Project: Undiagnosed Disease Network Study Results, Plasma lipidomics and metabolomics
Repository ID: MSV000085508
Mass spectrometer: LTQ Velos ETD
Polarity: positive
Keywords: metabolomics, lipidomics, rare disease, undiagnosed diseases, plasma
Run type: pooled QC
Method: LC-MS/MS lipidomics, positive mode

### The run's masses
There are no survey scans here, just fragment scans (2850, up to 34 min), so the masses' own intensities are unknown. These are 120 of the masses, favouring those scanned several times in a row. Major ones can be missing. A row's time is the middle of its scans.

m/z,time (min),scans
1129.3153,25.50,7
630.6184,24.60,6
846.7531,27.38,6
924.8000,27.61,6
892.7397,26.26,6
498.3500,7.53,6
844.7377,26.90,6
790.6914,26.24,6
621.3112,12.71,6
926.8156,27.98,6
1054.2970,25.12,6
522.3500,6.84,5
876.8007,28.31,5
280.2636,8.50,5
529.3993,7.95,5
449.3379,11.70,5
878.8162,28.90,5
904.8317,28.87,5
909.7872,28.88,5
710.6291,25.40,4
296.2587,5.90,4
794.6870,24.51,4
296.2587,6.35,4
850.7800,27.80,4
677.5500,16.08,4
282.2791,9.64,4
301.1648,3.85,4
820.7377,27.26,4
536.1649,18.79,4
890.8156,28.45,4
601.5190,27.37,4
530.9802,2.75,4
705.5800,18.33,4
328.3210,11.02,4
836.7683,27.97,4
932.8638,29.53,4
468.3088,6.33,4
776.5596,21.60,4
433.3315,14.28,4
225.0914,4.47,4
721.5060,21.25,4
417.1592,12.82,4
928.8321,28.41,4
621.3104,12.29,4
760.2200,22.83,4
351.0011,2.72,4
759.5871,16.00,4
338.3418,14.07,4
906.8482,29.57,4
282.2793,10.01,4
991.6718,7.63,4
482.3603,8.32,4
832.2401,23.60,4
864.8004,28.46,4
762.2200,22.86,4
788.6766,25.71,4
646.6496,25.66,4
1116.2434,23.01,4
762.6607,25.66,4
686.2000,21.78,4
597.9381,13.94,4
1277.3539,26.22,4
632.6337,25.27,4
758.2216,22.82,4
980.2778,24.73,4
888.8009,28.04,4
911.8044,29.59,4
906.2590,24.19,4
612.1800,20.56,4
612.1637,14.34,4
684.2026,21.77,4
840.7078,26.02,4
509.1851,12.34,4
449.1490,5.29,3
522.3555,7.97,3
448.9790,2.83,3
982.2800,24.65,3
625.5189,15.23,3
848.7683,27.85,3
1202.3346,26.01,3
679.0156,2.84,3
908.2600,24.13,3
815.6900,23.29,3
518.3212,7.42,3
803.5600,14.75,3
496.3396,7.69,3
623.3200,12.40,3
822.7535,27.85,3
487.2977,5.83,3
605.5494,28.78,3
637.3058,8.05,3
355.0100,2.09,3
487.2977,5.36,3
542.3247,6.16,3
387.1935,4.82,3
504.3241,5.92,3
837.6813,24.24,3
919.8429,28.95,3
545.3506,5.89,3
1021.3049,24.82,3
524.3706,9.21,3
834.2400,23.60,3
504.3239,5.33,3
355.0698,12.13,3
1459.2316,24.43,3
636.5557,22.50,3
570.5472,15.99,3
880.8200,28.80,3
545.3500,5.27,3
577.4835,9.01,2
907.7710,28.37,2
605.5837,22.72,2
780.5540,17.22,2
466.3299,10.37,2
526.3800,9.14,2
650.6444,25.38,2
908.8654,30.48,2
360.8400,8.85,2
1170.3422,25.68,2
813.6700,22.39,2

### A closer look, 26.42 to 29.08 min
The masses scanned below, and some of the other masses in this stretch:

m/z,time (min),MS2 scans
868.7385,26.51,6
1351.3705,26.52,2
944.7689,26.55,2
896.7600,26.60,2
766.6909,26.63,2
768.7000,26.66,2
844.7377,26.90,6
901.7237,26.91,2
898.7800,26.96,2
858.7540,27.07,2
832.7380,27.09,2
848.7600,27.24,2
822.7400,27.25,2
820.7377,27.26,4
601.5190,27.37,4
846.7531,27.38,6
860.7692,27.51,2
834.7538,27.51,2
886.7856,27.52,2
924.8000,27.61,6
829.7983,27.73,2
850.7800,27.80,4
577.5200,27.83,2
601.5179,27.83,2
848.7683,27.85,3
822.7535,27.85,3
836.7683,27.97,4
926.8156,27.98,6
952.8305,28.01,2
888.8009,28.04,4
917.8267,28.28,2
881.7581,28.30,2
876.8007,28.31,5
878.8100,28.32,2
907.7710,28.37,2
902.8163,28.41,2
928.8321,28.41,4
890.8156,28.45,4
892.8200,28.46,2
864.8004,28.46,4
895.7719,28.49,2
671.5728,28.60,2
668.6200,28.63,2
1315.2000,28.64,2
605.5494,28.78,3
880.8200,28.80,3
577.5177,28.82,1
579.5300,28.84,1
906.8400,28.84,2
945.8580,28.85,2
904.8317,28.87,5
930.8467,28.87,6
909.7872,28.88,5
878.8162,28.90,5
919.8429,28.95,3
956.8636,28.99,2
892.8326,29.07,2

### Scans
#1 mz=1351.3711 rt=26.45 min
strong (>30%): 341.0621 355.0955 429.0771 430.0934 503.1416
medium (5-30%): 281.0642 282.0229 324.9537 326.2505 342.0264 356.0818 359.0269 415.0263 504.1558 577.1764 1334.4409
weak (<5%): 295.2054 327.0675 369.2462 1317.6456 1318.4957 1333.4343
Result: Likely siloxane background ion. This scan alone may not settle the call. Estimated probability 0.93.

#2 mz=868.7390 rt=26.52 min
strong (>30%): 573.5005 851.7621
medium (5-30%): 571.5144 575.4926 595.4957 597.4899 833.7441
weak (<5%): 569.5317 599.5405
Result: Ion formula probably C55H98NO6+. This scan alone may not settle the call. Some main peaks are unassigned, so the spectrum may be mixed.

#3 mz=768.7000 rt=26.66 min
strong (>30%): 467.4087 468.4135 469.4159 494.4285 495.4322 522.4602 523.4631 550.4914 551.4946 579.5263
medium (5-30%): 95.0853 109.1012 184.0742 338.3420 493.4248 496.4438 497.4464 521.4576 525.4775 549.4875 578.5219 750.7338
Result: Ion formula probably C47H92NO6+. What was isolated is the M+2 isotope of that ion.

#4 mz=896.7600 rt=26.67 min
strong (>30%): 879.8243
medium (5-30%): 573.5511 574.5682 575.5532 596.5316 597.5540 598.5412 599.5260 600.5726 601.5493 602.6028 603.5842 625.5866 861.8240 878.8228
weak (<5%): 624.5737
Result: Ion formula probably C57H100NO6+. What was isolated is the M+2 isotope of that ion.

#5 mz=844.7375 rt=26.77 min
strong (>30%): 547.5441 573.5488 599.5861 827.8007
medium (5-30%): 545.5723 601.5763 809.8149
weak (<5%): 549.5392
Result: Ion formula probably C53H98NO6+. Estimated probability 0.65.
Peak assignments:
- 547.5441: C37H71O2+
- 573.5488: C38H71NO2+•
- 601.5763: C37H77O5+

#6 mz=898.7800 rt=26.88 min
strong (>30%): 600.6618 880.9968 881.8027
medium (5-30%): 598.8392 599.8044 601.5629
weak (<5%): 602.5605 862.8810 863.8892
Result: Ion formula probably C57H102NO6+. What was isolated is the M+2 isotope of that ion.

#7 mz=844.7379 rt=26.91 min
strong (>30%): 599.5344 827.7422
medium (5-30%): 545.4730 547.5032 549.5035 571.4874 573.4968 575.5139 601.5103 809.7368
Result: Composition C53H98NO6+; not identified further. This scan alone may not settle the call.

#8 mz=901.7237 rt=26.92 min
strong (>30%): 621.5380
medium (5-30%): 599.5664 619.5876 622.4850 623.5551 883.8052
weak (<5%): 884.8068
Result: Ion formula probably C57H98NaO6+.

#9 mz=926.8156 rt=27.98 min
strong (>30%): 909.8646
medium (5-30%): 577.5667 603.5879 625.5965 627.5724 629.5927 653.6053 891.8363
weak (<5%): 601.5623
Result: Composition C59H108NO6+; not identified further. Some main peaks are unassigned, so the spectrum may be mixed.

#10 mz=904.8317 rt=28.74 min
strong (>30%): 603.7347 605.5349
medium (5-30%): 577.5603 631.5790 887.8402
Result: Composition C57H110NO6+; not identified further. This scan alone may not settle the call.

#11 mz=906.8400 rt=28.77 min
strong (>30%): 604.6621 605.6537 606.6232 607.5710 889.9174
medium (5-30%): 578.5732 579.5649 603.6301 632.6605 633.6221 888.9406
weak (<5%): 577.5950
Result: Ion formula probably C57H110NO6+. What was isolated is the M+2 isotope of that ion.

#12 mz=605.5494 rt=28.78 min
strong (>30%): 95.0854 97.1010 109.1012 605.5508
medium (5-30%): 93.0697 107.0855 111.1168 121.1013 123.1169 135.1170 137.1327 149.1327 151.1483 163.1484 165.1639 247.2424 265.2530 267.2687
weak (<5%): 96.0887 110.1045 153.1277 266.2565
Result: Composition C39H73O4+; not identified further. Estimated probability 0.96. Class: Glycerolipids.
Peak assignments:
- 93.0697: C7H9+
- 95.0854: C7H11+
- 97.1010: C7H13+
- 107.0855: C8H11+
- 109.1012: C8H13+
- 111.1168: C8H15+
- 121.1013: C9H13+
- 123.1169: C9H15+
- 135.1170: C10H15+
- 137.1327: C10H17+
- 149.1327: C11H17+
- 151.1483: C11H19+
- 153.1277: C10H17O+
- 163.1484: C12H19+
- 165.1639: C12H21+
- 247.2424: C18H31+
- 265.2530: C18H33O+
- 267.2687: C18H35O+
- 605.5508: C39H73O4+ (precursor)

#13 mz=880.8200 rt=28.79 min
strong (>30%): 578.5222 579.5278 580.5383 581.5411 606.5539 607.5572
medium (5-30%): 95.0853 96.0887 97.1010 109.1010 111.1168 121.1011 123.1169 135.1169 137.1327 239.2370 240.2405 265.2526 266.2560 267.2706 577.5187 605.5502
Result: Composition C55H108NO6+; not identified further. What was isolated is the M+2 isotope of that ion.

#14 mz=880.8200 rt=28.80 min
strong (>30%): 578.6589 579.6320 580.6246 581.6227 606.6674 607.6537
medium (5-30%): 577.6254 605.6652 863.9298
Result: Ion formula probably C55H108NO6+. What was isolated is the M+2 isotope of that ion. Estimated probability 0.56.

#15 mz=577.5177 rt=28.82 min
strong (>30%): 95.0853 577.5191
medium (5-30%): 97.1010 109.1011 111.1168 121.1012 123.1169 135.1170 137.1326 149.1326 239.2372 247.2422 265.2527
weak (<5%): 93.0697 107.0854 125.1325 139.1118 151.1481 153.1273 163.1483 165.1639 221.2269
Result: Composition C37H69O4+; not identified further. Estimated probability 1.00. Class: Glycerolipids.
Peak assignments:
- 93.0697: C7H9+
- 95.0853: C7H11+
- 97.1010: C7H13+
- 107.0854: C8H11+
- 109.1011: C8H13+
- 111.1168: C8H15+
- 121.1012: C9H13+
- 123.1169: C9H15+
- 125.1325: C9H17+
- 135.1170: C10H15+
- 137.1326: C10H17+
- 139.1118: C9H15O+
- 149.1326: C11H17+
- 151.1481: C11H19+
- 153.1273: C10H17O+
- 163.1483: C12H19+
- 165.1639: C12H21+
- 221.2269: C16H29+
- 239.2372: C16H31O+
- 247.2422: C18H31+
- 265.2527: C18H33O+
- 577.5191: C37H69O4+ (precursor)

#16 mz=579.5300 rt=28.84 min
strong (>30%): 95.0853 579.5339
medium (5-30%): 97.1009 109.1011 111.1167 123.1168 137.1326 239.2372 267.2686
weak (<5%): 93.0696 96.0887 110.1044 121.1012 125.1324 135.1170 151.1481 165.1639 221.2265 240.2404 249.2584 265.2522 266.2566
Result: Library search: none. No confident formula. Low-mass fragments fit 165.1639 C12H21+, 151.1481 C11H19+, 137.1326 C10H17+, 135.1170 C10H15+, 125.1324 C9H17+, 123.1168 C9H15+, 121.1012 C9H13+, 111.1167 C8H15+, 109.1011 C8H13+, 97.1009 C7H13+, 95.0853 C7H11+.

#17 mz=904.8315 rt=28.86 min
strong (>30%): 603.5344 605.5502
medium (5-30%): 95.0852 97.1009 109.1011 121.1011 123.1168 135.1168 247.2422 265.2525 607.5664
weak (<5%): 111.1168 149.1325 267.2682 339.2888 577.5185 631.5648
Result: Lipid: TG 54:2 (C57H106O6, [M+NH4]+). Only the total of carbons and double bonds is known.
Peak assignments:
- 95.0852: C7H11+
- 97.1009: C7H13+
- 109.1011: C8H13+
- 121.1011: C9H13+
- 123.1168: C9H15+
- 135.1168: C10H15+
- 247.2422: C18H31+
- 265.2525: C18H33O+
- 267.2682: C18H35O+
- 603.5344: C39H71O4+
- 605.5502: C39H73O4+
- 607.5664: C39H75O4+
- 631.5648: C41H75O4+

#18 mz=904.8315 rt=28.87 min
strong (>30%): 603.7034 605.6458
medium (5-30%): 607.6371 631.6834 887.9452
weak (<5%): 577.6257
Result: Ion formula probably C57H110NO6+. Estimated probability 0.61.
Peak assignments:
- 607.6371: C41H83O2+

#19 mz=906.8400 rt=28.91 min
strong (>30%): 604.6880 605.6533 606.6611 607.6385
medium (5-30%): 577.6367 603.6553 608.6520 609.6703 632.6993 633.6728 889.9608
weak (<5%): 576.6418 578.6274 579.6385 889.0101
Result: Ion formula probably C57H110NO6+. What was isolated is the M+2 isotope of that ion.

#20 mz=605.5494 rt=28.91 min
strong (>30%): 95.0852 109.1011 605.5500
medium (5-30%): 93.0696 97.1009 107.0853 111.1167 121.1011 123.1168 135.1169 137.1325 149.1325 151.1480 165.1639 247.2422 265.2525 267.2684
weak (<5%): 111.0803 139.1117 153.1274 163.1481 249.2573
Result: Composition C39H73O4+; not identified further. Estimated probability 0.96. Class: Glycerolipids.
Peak assignments:
- 93.0696: C7H9+
- 95.0852: C7H11+
- 97.1009: C7H13+
- 107.0853: C8H11+
- 109.1011: C8H13+
- 111.0803: C7H11O+
- 111.1167: C8H15+
- 121.1011: C9H13+
- 123.1168: C9H15+
- 135.1169: C10H15+
- 137.1325: C10H17+
- 139.1117: C9H15O+
- 149.1325: C11H17+
- 151.1480: C11H19+
- 153.1274: C10H17O+
- 163.1481: C12H19+
- 165.1639: C12H21+
- 247.2422: C18H31+
- 249.2573: C18H33+
- 265.2525: C18H33O+
- 267.2684: C18H35O+
- 605.5500: C39H73O4+ (precursor)

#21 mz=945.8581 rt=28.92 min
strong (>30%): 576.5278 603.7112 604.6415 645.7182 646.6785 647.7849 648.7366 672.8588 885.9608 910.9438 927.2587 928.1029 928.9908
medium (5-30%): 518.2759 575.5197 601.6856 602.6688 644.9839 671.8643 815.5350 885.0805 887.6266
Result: Ion formula probably C59H113N2O6+. This ion alone may not settle the call.

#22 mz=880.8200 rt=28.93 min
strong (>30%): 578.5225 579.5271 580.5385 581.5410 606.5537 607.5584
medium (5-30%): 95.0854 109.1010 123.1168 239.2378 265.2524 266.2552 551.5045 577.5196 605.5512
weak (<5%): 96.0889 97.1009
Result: Composition C55H108NO6+; not identified further. What was isolated is the M+2 isotope of that ion.

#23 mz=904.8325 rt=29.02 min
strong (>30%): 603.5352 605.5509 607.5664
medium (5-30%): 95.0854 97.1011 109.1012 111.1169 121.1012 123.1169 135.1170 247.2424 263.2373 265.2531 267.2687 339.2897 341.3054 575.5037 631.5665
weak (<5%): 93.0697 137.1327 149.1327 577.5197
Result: triacylglycerol; TG 54:2; C57H106O6; [M+NH4]+.
Peak assignments:
- 95.0854: C7H11+
- 97.1011: C7H13+
- 109.1012: C8H13+
- 111.1169: C8H15+
- 121.1012: C9H13+
- 123.1169: C9H15+
- 135.1170: C10H15+
- 137.1327: C10H17+
- 247.2424: C18H31+
- 263.2373: C18H31O+
- 265.2531: C18H33O+
- 267.2687: C18H35O+
- 339.2897: C21H39O3+
- 341.3054: C21H41O3+
- 575.5037: C37H67O4+
- 577.5197: C37H69O4+
- 603.5352: C39H71O4+
- 605.5509: C39H73O4+
- 607.5664: C39H75O4+
- 631.5665: C41H75O4+

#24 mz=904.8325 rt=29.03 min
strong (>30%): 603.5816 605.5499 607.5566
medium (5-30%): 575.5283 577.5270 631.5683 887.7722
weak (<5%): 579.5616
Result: Ion formula probably C57H110NO6+.

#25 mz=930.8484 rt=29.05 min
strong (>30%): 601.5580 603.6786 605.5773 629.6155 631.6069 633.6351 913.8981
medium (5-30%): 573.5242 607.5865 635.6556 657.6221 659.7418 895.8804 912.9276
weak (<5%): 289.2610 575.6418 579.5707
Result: Ion formula probably C59H112NO6+.

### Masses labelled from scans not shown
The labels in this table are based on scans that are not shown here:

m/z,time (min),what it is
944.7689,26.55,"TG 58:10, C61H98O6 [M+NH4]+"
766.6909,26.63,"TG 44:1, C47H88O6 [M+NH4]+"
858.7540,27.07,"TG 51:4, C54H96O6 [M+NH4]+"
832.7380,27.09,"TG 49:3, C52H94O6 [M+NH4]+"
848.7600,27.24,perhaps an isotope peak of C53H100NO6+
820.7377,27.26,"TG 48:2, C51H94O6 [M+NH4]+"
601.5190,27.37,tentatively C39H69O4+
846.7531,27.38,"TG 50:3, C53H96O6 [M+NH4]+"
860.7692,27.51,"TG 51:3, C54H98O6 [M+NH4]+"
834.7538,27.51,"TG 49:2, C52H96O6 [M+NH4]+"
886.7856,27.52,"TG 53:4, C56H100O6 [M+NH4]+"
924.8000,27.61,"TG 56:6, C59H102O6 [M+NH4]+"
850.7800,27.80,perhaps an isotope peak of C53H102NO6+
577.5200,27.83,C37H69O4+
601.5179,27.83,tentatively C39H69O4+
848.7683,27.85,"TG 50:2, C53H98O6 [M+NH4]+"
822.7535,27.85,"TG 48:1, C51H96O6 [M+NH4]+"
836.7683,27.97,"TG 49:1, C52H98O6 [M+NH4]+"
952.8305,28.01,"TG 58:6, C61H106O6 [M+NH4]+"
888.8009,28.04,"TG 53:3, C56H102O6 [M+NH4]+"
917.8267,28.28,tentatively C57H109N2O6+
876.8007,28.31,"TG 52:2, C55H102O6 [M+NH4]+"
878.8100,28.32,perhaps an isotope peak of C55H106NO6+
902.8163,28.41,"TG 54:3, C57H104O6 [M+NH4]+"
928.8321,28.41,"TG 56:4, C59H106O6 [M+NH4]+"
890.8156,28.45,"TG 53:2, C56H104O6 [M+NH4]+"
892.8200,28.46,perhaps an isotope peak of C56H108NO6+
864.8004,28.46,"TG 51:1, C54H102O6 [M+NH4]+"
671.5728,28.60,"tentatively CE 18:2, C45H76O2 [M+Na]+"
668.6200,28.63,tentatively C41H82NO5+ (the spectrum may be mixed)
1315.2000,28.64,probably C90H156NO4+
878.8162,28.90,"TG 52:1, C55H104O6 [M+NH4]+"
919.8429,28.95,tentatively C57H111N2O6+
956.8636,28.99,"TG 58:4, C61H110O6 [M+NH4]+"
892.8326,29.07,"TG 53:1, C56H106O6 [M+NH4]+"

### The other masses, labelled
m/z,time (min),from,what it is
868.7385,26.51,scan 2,tentatively C55H98NO6+ (the spectrum may be mixed)
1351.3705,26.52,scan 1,probably a siloxane background ion
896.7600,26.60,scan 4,perhaps an isotope peak of C57H100NO6+
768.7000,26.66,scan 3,perhaps an isotope peak of C47H92NO6+
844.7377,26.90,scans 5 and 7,tentatively C53H98NO6+
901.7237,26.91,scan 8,tentatively C57H98NaO6+
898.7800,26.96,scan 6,perhaps an isotope peak of C57H102NO6+
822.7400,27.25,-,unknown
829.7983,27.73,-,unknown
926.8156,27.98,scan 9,probably C59H108NO6+ (the spectrum may be mixed)
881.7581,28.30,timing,probably [M+Na]+ of the molecule that gives 876.8007 (TG 52:2)
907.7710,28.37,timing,probably [M+Na]+ of the molecule that gives 902.8163 (TG 54:3)
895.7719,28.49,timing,probably [M+Na]+ of the molecule that gives 890.8156 (TG 53:2)
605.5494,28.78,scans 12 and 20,C39H73O4+
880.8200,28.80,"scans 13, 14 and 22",perhaps an isotope peak of C55H108NO6+
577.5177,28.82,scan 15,C37H69O4+
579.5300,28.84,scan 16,unknown
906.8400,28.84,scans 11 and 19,perhaps an isotope peak of C57H110NO6+
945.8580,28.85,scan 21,tentatively C59H113N2O6+
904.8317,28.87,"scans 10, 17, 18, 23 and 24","TG 54:2, C57H106O6 [M+NH4]+"
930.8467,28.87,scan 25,tentatively C59H112NO6+
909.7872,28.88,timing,probably [M+Na]+ of the molecule that gives 904.8317 (TG 54:2)

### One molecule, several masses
- At 28.31 min, 2 masses probably come from one molecule, TG 52:2 (C55H102O6): 876.8007 [M+NH4]+ and 881.7581 [M+Na]+.
- At 28.41 min, 2 masses probably come from one molecule, TG 54:3 (C57H104O6): 902.8163 [M+NH4]+ and 907.7710 [M+Na]+.
- At 28.45 min, 2 masses probably come from one molecule, TG 53:2 (C56H104O6): 890.8156 [M+NH4]+ and 895.7719 [M+Na]+.
- At 28.87 min, 2 masses probably come from one molecule, TG 54:2 (C57H106O6): 904.8317 [M+NH4]+ and 909.7872 [M+Na]+.